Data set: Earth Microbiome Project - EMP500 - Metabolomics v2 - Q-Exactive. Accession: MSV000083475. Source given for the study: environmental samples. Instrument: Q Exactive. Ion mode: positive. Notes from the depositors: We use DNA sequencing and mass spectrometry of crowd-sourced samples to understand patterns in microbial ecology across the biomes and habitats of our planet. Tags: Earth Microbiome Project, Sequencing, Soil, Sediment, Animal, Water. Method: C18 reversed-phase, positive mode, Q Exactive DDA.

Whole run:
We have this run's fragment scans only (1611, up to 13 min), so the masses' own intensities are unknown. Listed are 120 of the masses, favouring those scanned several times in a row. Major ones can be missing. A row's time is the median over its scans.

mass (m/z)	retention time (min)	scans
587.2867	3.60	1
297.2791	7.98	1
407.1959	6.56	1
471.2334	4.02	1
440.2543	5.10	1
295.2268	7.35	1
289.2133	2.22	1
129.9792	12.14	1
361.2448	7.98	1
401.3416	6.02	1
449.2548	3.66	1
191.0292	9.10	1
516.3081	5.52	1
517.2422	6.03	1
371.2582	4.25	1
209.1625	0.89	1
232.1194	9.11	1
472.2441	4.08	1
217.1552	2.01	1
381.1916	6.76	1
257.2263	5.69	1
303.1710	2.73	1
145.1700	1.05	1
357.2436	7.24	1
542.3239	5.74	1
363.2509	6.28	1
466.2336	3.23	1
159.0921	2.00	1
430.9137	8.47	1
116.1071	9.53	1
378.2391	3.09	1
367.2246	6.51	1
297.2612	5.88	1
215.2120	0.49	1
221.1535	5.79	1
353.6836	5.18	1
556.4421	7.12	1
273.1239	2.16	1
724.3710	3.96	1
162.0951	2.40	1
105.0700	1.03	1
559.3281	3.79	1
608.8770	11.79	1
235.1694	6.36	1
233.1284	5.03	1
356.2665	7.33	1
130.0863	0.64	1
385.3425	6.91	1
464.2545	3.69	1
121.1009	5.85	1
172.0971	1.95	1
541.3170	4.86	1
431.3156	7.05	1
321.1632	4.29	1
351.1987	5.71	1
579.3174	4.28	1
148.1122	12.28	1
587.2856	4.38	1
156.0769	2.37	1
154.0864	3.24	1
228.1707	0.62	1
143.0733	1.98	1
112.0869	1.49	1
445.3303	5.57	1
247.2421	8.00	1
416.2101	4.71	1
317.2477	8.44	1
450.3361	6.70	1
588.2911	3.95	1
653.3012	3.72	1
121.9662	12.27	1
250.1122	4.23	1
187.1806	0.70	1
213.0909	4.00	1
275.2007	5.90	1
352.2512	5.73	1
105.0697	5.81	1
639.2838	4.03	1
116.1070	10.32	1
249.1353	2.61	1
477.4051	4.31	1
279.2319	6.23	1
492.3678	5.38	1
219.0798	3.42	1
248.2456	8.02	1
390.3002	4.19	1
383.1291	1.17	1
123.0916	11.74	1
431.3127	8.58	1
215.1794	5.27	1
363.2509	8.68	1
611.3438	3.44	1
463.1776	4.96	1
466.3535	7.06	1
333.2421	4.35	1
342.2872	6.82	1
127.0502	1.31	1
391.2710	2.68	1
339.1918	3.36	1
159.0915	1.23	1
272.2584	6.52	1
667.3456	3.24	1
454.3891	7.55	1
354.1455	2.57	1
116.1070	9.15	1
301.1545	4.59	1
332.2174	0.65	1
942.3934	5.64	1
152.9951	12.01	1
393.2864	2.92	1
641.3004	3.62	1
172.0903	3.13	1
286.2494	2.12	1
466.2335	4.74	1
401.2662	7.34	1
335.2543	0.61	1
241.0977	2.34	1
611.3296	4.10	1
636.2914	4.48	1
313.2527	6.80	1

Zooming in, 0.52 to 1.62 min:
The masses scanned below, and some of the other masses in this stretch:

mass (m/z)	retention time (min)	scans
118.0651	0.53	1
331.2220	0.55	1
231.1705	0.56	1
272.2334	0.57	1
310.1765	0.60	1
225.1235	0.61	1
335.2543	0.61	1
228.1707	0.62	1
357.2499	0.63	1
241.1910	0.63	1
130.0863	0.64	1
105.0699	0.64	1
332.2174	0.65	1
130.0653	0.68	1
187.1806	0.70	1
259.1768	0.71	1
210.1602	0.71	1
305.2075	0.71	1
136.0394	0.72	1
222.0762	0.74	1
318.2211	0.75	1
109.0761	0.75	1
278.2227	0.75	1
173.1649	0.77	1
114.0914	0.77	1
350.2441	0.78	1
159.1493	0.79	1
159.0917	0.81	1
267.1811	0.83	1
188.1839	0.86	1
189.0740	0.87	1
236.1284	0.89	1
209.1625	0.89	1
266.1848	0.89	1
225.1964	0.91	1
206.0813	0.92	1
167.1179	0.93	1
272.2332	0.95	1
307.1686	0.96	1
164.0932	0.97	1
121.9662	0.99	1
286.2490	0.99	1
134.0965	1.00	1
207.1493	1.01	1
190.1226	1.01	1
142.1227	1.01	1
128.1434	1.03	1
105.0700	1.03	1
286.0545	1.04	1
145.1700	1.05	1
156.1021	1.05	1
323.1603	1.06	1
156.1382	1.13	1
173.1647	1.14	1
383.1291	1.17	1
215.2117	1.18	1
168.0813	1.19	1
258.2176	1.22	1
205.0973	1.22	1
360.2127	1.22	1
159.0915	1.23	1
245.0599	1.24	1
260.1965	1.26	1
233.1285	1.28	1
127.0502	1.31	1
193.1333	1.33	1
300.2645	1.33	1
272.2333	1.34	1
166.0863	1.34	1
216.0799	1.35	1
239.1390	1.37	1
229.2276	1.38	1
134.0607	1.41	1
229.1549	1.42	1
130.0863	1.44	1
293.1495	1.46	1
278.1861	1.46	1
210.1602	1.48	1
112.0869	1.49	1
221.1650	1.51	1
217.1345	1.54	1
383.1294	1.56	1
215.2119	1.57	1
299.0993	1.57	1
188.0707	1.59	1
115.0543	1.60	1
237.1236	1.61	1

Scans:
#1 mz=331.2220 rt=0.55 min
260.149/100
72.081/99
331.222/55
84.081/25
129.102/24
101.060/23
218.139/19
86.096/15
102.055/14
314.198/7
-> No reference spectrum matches. Ranked ion formulas (unconfirmed): C16H31N2O5+, score 0.74. Top candidate: [M+H]+ of C16H30N2O5. If C16H31N2O5+: assigned ions: 260.149 C12H22NO5+, 218.139 C10H20NO4+, 129.102 C6H13N2O+, 102.055 C4H8NO2+, 101.060 C5H9O2+, 86.096 C5H12N+, 84.081 C5H10N+, 72.081 C4H10N+.

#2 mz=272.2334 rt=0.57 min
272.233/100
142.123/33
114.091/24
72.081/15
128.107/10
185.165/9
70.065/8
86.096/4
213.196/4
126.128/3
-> Likely formula C14H29N3O2 ([M+H]+, ion C14H30N3O2+). Class: Carboximidic acids and derivatives.
Peaks:
  272.233 precursor
  213.196 C12H25N2O+ loss of C2H5NO
  185.165 C10H21N2O+ loss of C4H9NO
  142.123 C8H16NO+
  128.107 C7H14NO+
  126.128 C8H16N+
  114.091 C6H12NO+
  86.096 C5H12N+
  72.081 C4H10N+
  70.065 C4H8N+
Chance of each structure for C14H29N3O2 [M+H]+:
  CCCC(=O)NCCCCNCCCCNC(C)=O (in silico) 17%
  none of these 83%

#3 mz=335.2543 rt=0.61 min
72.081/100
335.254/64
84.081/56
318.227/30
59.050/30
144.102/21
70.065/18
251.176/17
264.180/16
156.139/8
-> Best ion formula, uncertain: C16H35N2O5+.
Peaks:
  335.254 precursor
  318.227 C16H32NO5+ loss of NH3
  264.180 C12H26NO5+ loss of C4H9N
  251.176 C14H23N2O2+
  156.139 C9H18NO+
  144.102 C7H14NO2+
  84.081 C5H10N+
  72.081 C4H10N+
  70.065 C4H8N+
  59.050 C3H7O+

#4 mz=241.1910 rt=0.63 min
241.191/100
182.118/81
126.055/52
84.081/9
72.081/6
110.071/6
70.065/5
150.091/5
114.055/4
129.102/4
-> The ion is C13H25N2O2+.
Peaks:
  241.191 precursor
  182.118 C10H16NO2+ loss of C3H9N
  129.102 C6H13N2O+
  126.055 C6H8NO2+
  114.055 C5H8NO2+
  84.081 C5H10N+
  72.081 C4H10N+
  70.065 C4H8N+

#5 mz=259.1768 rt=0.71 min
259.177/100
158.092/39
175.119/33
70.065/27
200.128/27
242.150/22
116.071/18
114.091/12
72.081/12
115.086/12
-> Tentative: Arg-C5:0 (C11H22N4O3, [M+H]+), CCCCC(=O)NC(CCCNC(=N)N)C(=O)O, or a close isomer.
Peaks:
  259.177 precursor
  242.150 C11H20N3O3+ loss of NH3
  200.128 C10H18NO3+ loss of CH5N3
  175.119 C6H15N4O2+ loss of C5H8O
  158.092 C6H12N3O2+
  116.071 C5H10NO2+
  115.086 C5H11N2O+
  72.081 C4H10N+
  70.065 C4H8N+

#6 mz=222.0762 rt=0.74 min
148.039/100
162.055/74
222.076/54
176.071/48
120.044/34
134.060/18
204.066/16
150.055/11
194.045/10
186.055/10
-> Likely formula C11H11NO4 ([M+H]+, ion C11H12NO4+).
Peaks:
  222.076 precursor
  204.066 C11H10NO3+ loss of H2O
  194.045 C9H8NO4+ loss of C2H4
  186.055 C11H8NO2+ loss of 2 H2O
  176.071 C10H10NO2+ loss of CH2O2
  162.055 C9H8NO2+ loss of C2H4O2
  150.055 C8H8NO2+ loss of C3H4O2
  148.039 C8H6NO2+ loss of C3H6O2
  134.060 C8H8NO+ loss of C3H4O3
  120.044 C7H6NO+

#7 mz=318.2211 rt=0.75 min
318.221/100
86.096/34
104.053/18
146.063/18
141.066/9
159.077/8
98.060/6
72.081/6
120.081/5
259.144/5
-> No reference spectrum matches. No formula scored well. Fragments with one fitting formula: 120.081 C8H10N+, 98.060 C5H8NO+, 86.096 C5H12N+, 72.081 C4H10N+. Often a marker: 86.096 (leucine or isoleucine immonium); isomers are possible.

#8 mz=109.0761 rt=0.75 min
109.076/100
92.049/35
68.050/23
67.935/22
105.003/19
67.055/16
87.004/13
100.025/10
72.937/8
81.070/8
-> The ion is C6H9N2+.

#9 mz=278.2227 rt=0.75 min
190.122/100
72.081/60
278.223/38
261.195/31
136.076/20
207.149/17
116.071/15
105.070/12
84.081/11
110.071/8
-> Likely formula C16H27N3O ([M+H]+, ion C16H28N3O+).
Peaks:
  278.223 precursor
  261.195 C16H25N2O+ loss of NH3
  207.149 C12H19N2O+ loss of C4H9N
  190.122 C12H16NO+ loss of C4H12N2
  136.076 C8H10NO+
  110.071 C5H8N3+
  105.070 C8H9+
  84.081 C5H10N+
  72.081 C4H10N+
Chance of each structure for C16H27N3O [M+H]+:
  NCCCCNCCCNC(=O)CCc1ccccc1 (in silico) 14%
  CCc1ccc(C(=O)NCCCNCCCCN)cc1 (in silico) 5%
  NCCCNCCCCNC(=O)CCc1ccccc1 (in silico) 3%
  none of these 78%

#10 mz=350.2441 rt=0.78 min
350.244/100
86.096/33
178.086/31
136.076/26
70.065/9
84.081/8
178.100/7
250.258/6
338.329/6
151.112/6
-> Best ion formula, uncertain: C19H32N3O3+.
Peaks:
  350.244 precursor
  178.086 C10H12NO2+
  151.112 C10H15O+
  136.076 C8H10NO+
  86.096 C5H12N+
  84.081 C5H10N+
  70.065 C4H8N+

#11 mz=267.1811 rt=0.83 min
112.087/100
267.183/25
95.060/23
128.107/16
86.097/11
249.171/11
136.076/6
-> Likely formula C13H22N4O2 ([M+H]+, ion C13H23N4O2+). Class: Carboxylic acids and derivatives.
Peaks:
  267.183 precursor
  249.171 C13H21N4O+ loss of H2O
  136.076 C8H10NO+
  128.107 C7H14NO+
  112.087 C5H10N3+
  95.060 C5H7N2+
  86.097 C5H12N+
Chance of each structure for C13H22N4O2 [M+H]+:
  CCC(C)C(NC(C)=O)C(=O)NCCc1cnc[nH]1 (in silico) 12%
  CC(=O)NC(CC(C)C)C(=O)NCCc1c[nH]cn1 (in silico) 4%
  none of these 84%

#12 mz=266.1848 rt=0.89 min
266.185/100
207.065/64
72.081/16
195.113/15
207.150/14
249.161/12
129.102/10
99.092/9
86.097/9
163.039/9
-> Best ion formula, uncertain: C12H25N3NaO2+. This ion alone may not settle the call.

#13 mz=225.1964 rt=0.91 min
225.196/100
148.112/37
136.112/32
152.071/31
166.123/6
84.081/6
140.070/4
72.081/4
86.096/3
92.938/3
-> Best ion formula, uncertain: C13H25N2O+.
Peaks:
  225.196 precursor
  166.123 C10H16NO+ loss of C3H9N
  148.112 C10H14N+
  136.112 C9H14N+ loss of C4H11NO
  86.096 C5H12N+
  84.081 C5H10N+
  72.081 C4H10N+
Chance of each structure for C13H24N2O [M+H]+:
  CCC12CN3CC(C)(CN(C1)C3(C)C)C2O 11%
  none of these 89%

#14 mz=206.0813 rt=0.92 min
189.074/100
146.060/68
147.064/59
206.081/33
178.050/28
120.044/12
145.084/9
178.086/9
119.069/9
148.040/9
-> The ion is C11H12NO3+.

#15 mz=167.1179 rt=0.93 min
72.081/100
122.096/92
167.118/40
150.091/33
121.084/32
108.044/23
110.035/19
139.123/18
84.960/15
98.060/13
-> The ion is C9H15N2O+.
Peaks:
  167.118 precursor
  150.091 C9H12NO+ loss of NH3
  139.123 C8H15N2+ loss of CO
  122.096 C8H12N+ loss of CH3NO
  108.044 C6H6NO+ loss of C3H9N
  98.060 C5H8NO+ loss of C4H7N
  72.081 C4H10N+ loss of C5H5NO
Chance of each structure for C9H14N2O [M+H]+:
  NCCCCn1cccc1C=O (in silico) 12%
  NCCCCc1ccc(C=O)[nH]1 (in silico) 4%
  none of these 84%

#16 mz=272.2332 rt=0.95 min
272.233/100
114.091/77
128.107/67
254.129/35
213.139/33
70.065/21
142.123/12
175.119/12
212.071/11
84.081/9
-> The ion is C14H30N3O2+.
Peaks:
  272.233 precursor
  142.123 C8H16NO+
  128.107 C7H14NO+
  114.091 C6H12NO+
  84.081 C5H10N+
  70.065 C4H8N+

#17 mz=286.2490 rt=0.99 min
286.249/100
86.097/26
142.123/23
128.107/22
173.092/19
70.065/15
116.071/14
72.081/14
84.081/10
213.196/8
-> Best ion formula, uncertain: C15H32N3O2+.
Peaks:
  286.249 precursor
  213.196 C12H25N2O+ loss of C3H7NO
  142.123 C8H16NO+
  128.107 C7H14NO+
  116.071 C5H10NO2+
  86.097 C5H12N+
  84.081 C5H10N+
  72.081 C4H10N+
  70.065 C4H8N+

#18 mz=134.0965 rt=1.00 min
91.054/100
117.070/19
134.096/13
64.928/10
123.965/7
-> The ion is C9H12N+. May be an in-source fragment.
Peaks:
  134.096 precursor
  117.070 C9H9+ loss of NH3
  91.054 C7H7+ loss of C2H5N

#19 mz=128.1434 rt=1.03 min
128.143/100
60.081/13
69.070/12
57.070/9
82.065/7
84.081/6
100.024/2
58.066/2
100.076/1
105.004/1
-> The ion is C8H18N+.
Peaks:
  128.143 precursor
  84.081 C5H10N+ loss of C3H8
  69.070 C5H9+ loss of C3H9N
  60.081 C3H10N+ loss of C5H8
  58.066 C3H8N+ loss of C5H10
  57.070 C4H9+ loss of C4H9N

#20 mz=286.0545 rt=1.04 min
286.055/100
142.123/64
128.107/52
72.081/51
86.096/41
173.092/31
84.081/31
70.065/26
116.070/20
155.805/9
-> Best ion formula, uncertain: C10H9N5NaO4+. This ion alone may not settle the call.

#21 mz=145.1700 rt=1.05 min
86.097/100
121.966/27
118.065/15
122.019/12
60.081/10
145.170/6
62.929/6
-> The ion is C8H21N2+. Class: Organonitrogen compounds.
Peaks:
  145.170 precursor
  86.097 C5H12N+ loss of C3H9N
  60.081 C3H10N+ loss of C5H11N
Chance of each structure for C8H21N2 [M]+:
  C[N+](C)(C)CCCCCN 24%
  none of these 76%

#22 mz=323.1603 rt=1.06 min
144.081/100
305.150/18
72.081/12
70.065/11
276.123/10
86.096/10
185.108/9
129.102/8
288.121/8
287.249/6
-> Likely formula C16H22N2O5 ([M+H]+, ion C16H23N2O5+).
Peaks:
  305.150 C16H21N2O4+ loss of H2O
  276.123 C15H18NO4+ loss of CH5NO
  185.108 C12H13N2+
  144.081 C10H10N+
  129.102 C6H13N2O+
  86.096 C5H12N+
  72.081 C4H10N+
  70.065 C4H8N+

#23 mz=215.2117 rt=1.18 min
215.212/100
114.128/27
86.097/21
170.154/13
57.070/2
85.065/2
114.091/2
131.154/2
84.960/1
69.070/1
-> Level 3: related to the [M+H]+ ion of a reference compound, CCNCCCCCNC(C)=O, with +C3H6 (+42.0470 Da). (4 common, 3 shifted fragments) Ion C12H27N2O+, neutral C12H26N2O. The link is tentative.
Peaks:
  215.212 precursor
  170.154 C10H20NO+ loss of C2H7N
  131.154 C7H19N2+ loss of C5H8O
  114.128 C7H16N+
  114.091 C6H12NO+
  86.097 C5H12N+
  69.070 C5H9+

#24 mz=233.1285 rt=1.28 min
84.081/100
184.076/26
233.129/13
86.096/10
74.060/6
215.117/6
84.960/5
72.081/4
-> The ion is C13H17N2O2+.
Peaks:
  233.129 precursor
  184.076 C12H10NO+
  86.096 C5H12N+
  84.081 C5H10N+
  74.060 C3H8NO+
  72.081 C4H10N+

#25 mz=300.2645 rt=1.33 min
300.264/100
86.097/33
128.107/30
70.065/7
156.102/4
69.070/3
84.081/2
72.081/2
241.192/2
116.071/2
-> The ion is C16H34N3O2+. Class: Carboxylic acids and derivatives.
Peaks:
  300.264 precursor
  241.192 C13H25N2O2+ loss of C3H9N
  156.102 C8H14NO2+
  128.107 C7H14NO+
  116.071 C5H10NO2+
  86.097 C5H12N+
  84.081 C5H10N+
  72.081 C4H10N+
  70.065 C4H8N+
  69.070 C5H9+

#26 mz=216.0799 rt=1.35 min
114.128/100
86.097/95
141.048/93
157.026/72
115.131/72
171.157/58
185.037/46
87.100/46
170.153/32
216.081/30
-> The ion is C8H14N3O2S+. This scan alone may not settle the call.

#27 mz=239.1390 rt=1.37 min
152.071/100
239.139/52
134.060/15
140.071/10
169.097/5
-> Likely formula C12H18N2O3 ([M+H]+, ion C12H19N2O3+). Class: Pyridines and derivatives.
Peaks:
  239.139 precursor
  169.097 C8H13N2O2+ loss of C4H6O
  152.071 C8H10NO2+ loss of C4H9NO
  140.071 C7H10NO2+ loss of C5H9NO
  134.060 C8H8NO+
Chance of each structure for C12H18N2O3 [M+H]+:
  CCCC(=O)NCc1c(CO)cnc(C)c1O (in silico) 7%
  Cc1ncc(CO)c(CNC(=O)C(C)C)c1O 5%
  none of these 88%

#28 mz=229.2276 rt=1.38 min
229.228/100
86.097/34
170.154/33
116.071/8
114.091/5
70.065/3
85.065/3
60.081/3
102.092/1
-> The ion is C13H29N2O+.
Peaks:
  229.228 precursor
  170.154 C10H20NO+ loss of C3H9N
  114.091 C6H12NO+
  102.092 C5H12NO+
  86.097 C5H12N+
  85.065 C5H9O+
  70.065 C4H8N+
  60.081 C3H10N+

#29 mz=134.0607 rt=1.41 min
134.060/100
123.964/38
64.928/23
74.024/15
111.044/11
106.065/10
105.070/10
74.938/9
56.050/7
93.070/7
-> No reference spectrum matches. No formula scored well. Mass differences fit CO to 106.065. Fragments with one fitting formula: 106.065 C7H8N+, 56.050 C3H6N+.

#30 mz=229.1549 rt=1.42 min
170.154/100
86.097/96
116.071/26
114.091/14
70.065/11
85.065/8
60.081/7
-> Likely formula C11H20N2O3 ([M+H]+, ion C11H21N2O3+). Class: Carboxylic acids and derivatives.
Peaks:
  170.154 C10H20NO+ loss of CHNO2
  116.071 C5H10NO2+
  114.091 C6H12NO+
  86.097 C5H12N+
  85.065 C5H9O+
  70.065 C4H8N+
  60.081 C3H10N+
Chance of each structure for C11H20N2O3 [M+H]+:
  Leucylproline, CC(C)CC(N)C(=O)N1CCCC1C(=O)O 7%
  H-Ile-Pro-OH, CCC(C)C(N)C(=O)N1CCCC1C(=O)O 4%
  none of these 89%

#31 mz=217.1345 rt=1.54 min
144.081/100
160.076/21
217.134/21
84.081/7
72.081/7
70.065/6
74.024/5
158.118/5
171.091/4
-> The ion is C13H17N2O+.
Peaks:
  217.134 precursor
  171.091 C11H11N2+ loss of C2H6O
  160.076 C10H10NO+ loss of C3H7N
  144.081 C10H10N+ loss of C3H7NO
  84.081 C5H10N+
  72.081 C4H10N+
  70.065 C4H8N+

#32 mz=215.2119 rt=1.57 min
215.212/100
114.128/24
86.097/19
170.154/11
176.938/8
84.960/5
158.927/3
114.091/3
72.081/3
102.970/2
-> Likely formula C12H26N2O ([M+H]+, ion C12H27N2O+).
Peaks:
  215.212 precursor
  170.154 C10H20NO+ loss of C2H7N
  114.128 C7H16N+
  114.091 C6H12NO+
  86.097 C5H12N+
  72.081 C4H10N+

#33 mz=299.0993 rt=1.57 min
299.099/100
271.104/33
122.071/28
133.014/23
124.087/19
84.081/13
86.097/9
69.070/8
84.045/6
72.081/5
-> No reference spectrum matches. Ranked ion formulas (unconfirmed): C12H19N4OS2+, score 0.21; C11H15N4O6+, score 0.16. Mass differences fit CO to 271.104. Fragments with one fitting formula: 124.087 C6H10N3+, 122.071 C6H8N3+, 86.097 C5H12N+, 84.081 C5H10N+, 84.045 C4H6NO+, 69.070 C5H9+. Often a marker: 86.097 (leucine or isoleucine immonium), 84.081 (lysine or pipecolate immonium), 84.045 (glutamate or glutamine fragment); isomers are possible.

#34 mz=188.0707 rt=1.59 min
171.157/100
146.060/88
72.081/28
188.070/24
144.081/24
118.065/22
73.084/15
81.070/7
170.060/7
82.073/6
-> The ion is C11H10NO2+.

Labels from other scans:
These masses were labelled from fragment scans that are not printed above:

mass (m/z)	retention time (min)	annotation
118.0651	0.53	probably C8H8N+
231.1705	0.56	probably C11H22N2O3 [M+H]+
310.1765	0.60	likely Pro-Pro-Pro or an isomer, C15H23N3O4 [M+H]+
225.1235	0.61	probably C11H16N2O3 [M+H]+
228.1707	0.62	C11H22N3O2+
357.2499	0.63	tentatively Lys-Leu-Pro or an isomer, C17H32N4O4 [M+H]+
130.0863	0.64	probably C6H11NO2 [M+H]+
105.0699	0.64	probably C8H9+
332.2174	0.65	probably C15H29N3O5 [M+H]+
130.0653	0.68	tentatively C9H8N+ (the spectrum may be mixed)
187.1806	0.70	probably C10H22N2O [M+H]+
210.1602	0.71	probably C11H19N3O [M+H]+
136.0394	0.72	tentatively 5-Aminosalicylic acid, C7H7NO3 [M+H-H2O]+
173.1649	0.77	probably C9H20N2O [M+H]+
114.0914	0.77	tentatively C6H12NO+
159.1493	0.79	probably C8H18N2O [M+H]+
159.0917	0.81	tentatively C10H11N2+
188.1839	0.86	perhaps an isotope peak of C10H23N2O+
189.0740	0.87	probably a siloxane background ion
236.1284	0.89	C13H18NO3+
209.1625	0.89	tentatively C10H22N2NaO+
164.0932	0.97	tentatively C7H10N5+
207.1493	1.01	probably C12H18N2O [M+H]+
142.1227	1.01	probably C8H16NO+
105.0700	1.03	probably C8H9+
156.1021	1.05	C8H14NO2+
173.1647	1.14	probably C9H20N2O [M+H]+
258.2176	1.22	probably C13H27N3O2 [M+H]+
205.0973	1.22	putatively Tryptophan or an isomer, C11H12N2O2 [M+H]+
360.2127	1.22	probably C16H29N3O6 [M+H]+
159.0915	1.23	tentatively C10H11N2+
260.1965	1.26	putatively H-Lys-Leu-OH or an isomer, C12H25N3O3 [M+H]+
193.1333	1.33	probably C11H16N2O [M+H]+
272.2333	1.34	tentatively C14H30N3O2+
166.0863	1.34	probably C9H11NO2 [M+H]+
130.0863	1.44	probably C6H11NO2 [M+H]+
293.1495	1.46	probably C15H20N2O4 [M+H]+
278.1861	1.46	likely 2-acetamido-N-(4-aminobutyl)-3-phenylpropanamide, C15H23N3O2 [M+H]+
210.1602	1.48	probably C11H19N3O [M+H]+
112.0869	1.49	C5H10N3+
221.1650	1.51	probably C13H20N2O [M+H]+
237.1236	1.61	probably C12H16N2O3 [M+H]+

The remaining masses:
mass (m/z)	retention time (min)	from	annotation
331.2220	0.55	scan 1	unlabelled
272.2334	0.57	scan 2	probably C14H29N3O2 [M+H]+
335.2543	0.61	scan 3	tentatively C16H35N2O5+
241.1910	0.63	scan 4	C13H25N2O2+
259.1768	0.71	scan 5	tentatively Arg-C5:0 or an isomer, C11H22N4O3 [M+H]+
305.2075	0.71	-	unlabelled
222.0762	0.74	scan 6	probably C11H11NO4 [M+H]+
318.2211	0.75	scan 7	unlabelled
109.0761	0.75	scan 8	probably C6H9N2+
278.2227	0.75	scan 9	probably C16H27N3O [M+H]+
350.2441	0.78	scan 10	tentatively C19H32N3O3+
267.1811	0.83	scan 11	probably C13H22N4O2 [M+H]+
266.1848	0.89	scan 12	tentatively C12H25N3NaO2+
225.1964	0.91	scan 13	tentatively C13H25N2O+
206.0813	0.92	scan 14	probably C11H12NO3+
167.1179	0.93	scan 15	C9H15N2O+
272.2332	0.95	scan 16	C14H30N3O2+
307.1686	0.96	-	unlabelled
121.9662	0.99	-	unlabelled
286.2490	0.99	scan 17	tentatively C15H32N3O2+
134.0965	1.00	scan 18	C9H12N+
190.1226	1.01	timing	probably [M+H-NH3]+ of the molecule that gives 207.1493 (C12H18N2O)
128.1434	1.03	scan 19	C8H18N+
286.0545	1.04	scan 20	tentatively C10H9N5NaO4+
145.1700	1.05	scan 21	C8H21N2+
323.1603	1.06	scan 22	probably C16H22N2O5 [M+H]+
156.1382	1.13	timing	probably [M+H-NH3]+ of the molecule that gives 173.1647 (C9H20N2O)
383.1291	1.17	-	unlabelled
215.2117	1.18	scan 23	probably C12H26N2O [M+H]+
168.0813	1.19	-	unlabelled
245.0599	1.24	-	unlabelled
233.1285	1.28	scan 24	C13H17N2O2+
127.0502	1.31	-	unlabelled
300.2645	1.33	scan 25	C16H34N3O2+
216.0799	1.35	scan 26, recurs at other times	probably C8H14N3O2S+ (perhaps background, or a peak's tail)
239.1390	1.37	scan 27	probably C12H18N2O3 [M+H]+
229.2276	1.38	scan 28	C13H29N2O+
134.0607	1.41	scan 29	unlabelled
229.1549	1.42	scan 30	probably C11H20N2O3 [M+H]+
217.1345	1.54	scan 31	C13H17N2O+
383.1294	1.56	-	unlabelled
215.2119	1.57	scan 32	probably C12H26N2O [M+H]+
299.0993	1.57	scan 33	unlabelled
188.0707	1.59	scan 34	probably C11H10NO2+
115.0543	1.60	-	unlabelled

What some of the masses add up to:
- At 1.01 min, 2 masses probably come from one molecule, C12H18N2O: 207.1493 [M+H]+ and 190.1226 [M+H-NH3]+.
- At 1.14 min, 2 masses probably come from one molecule, C9H20N2O: 173.1647 [M+H]+ and 156.1382 [M+H-NH3]+.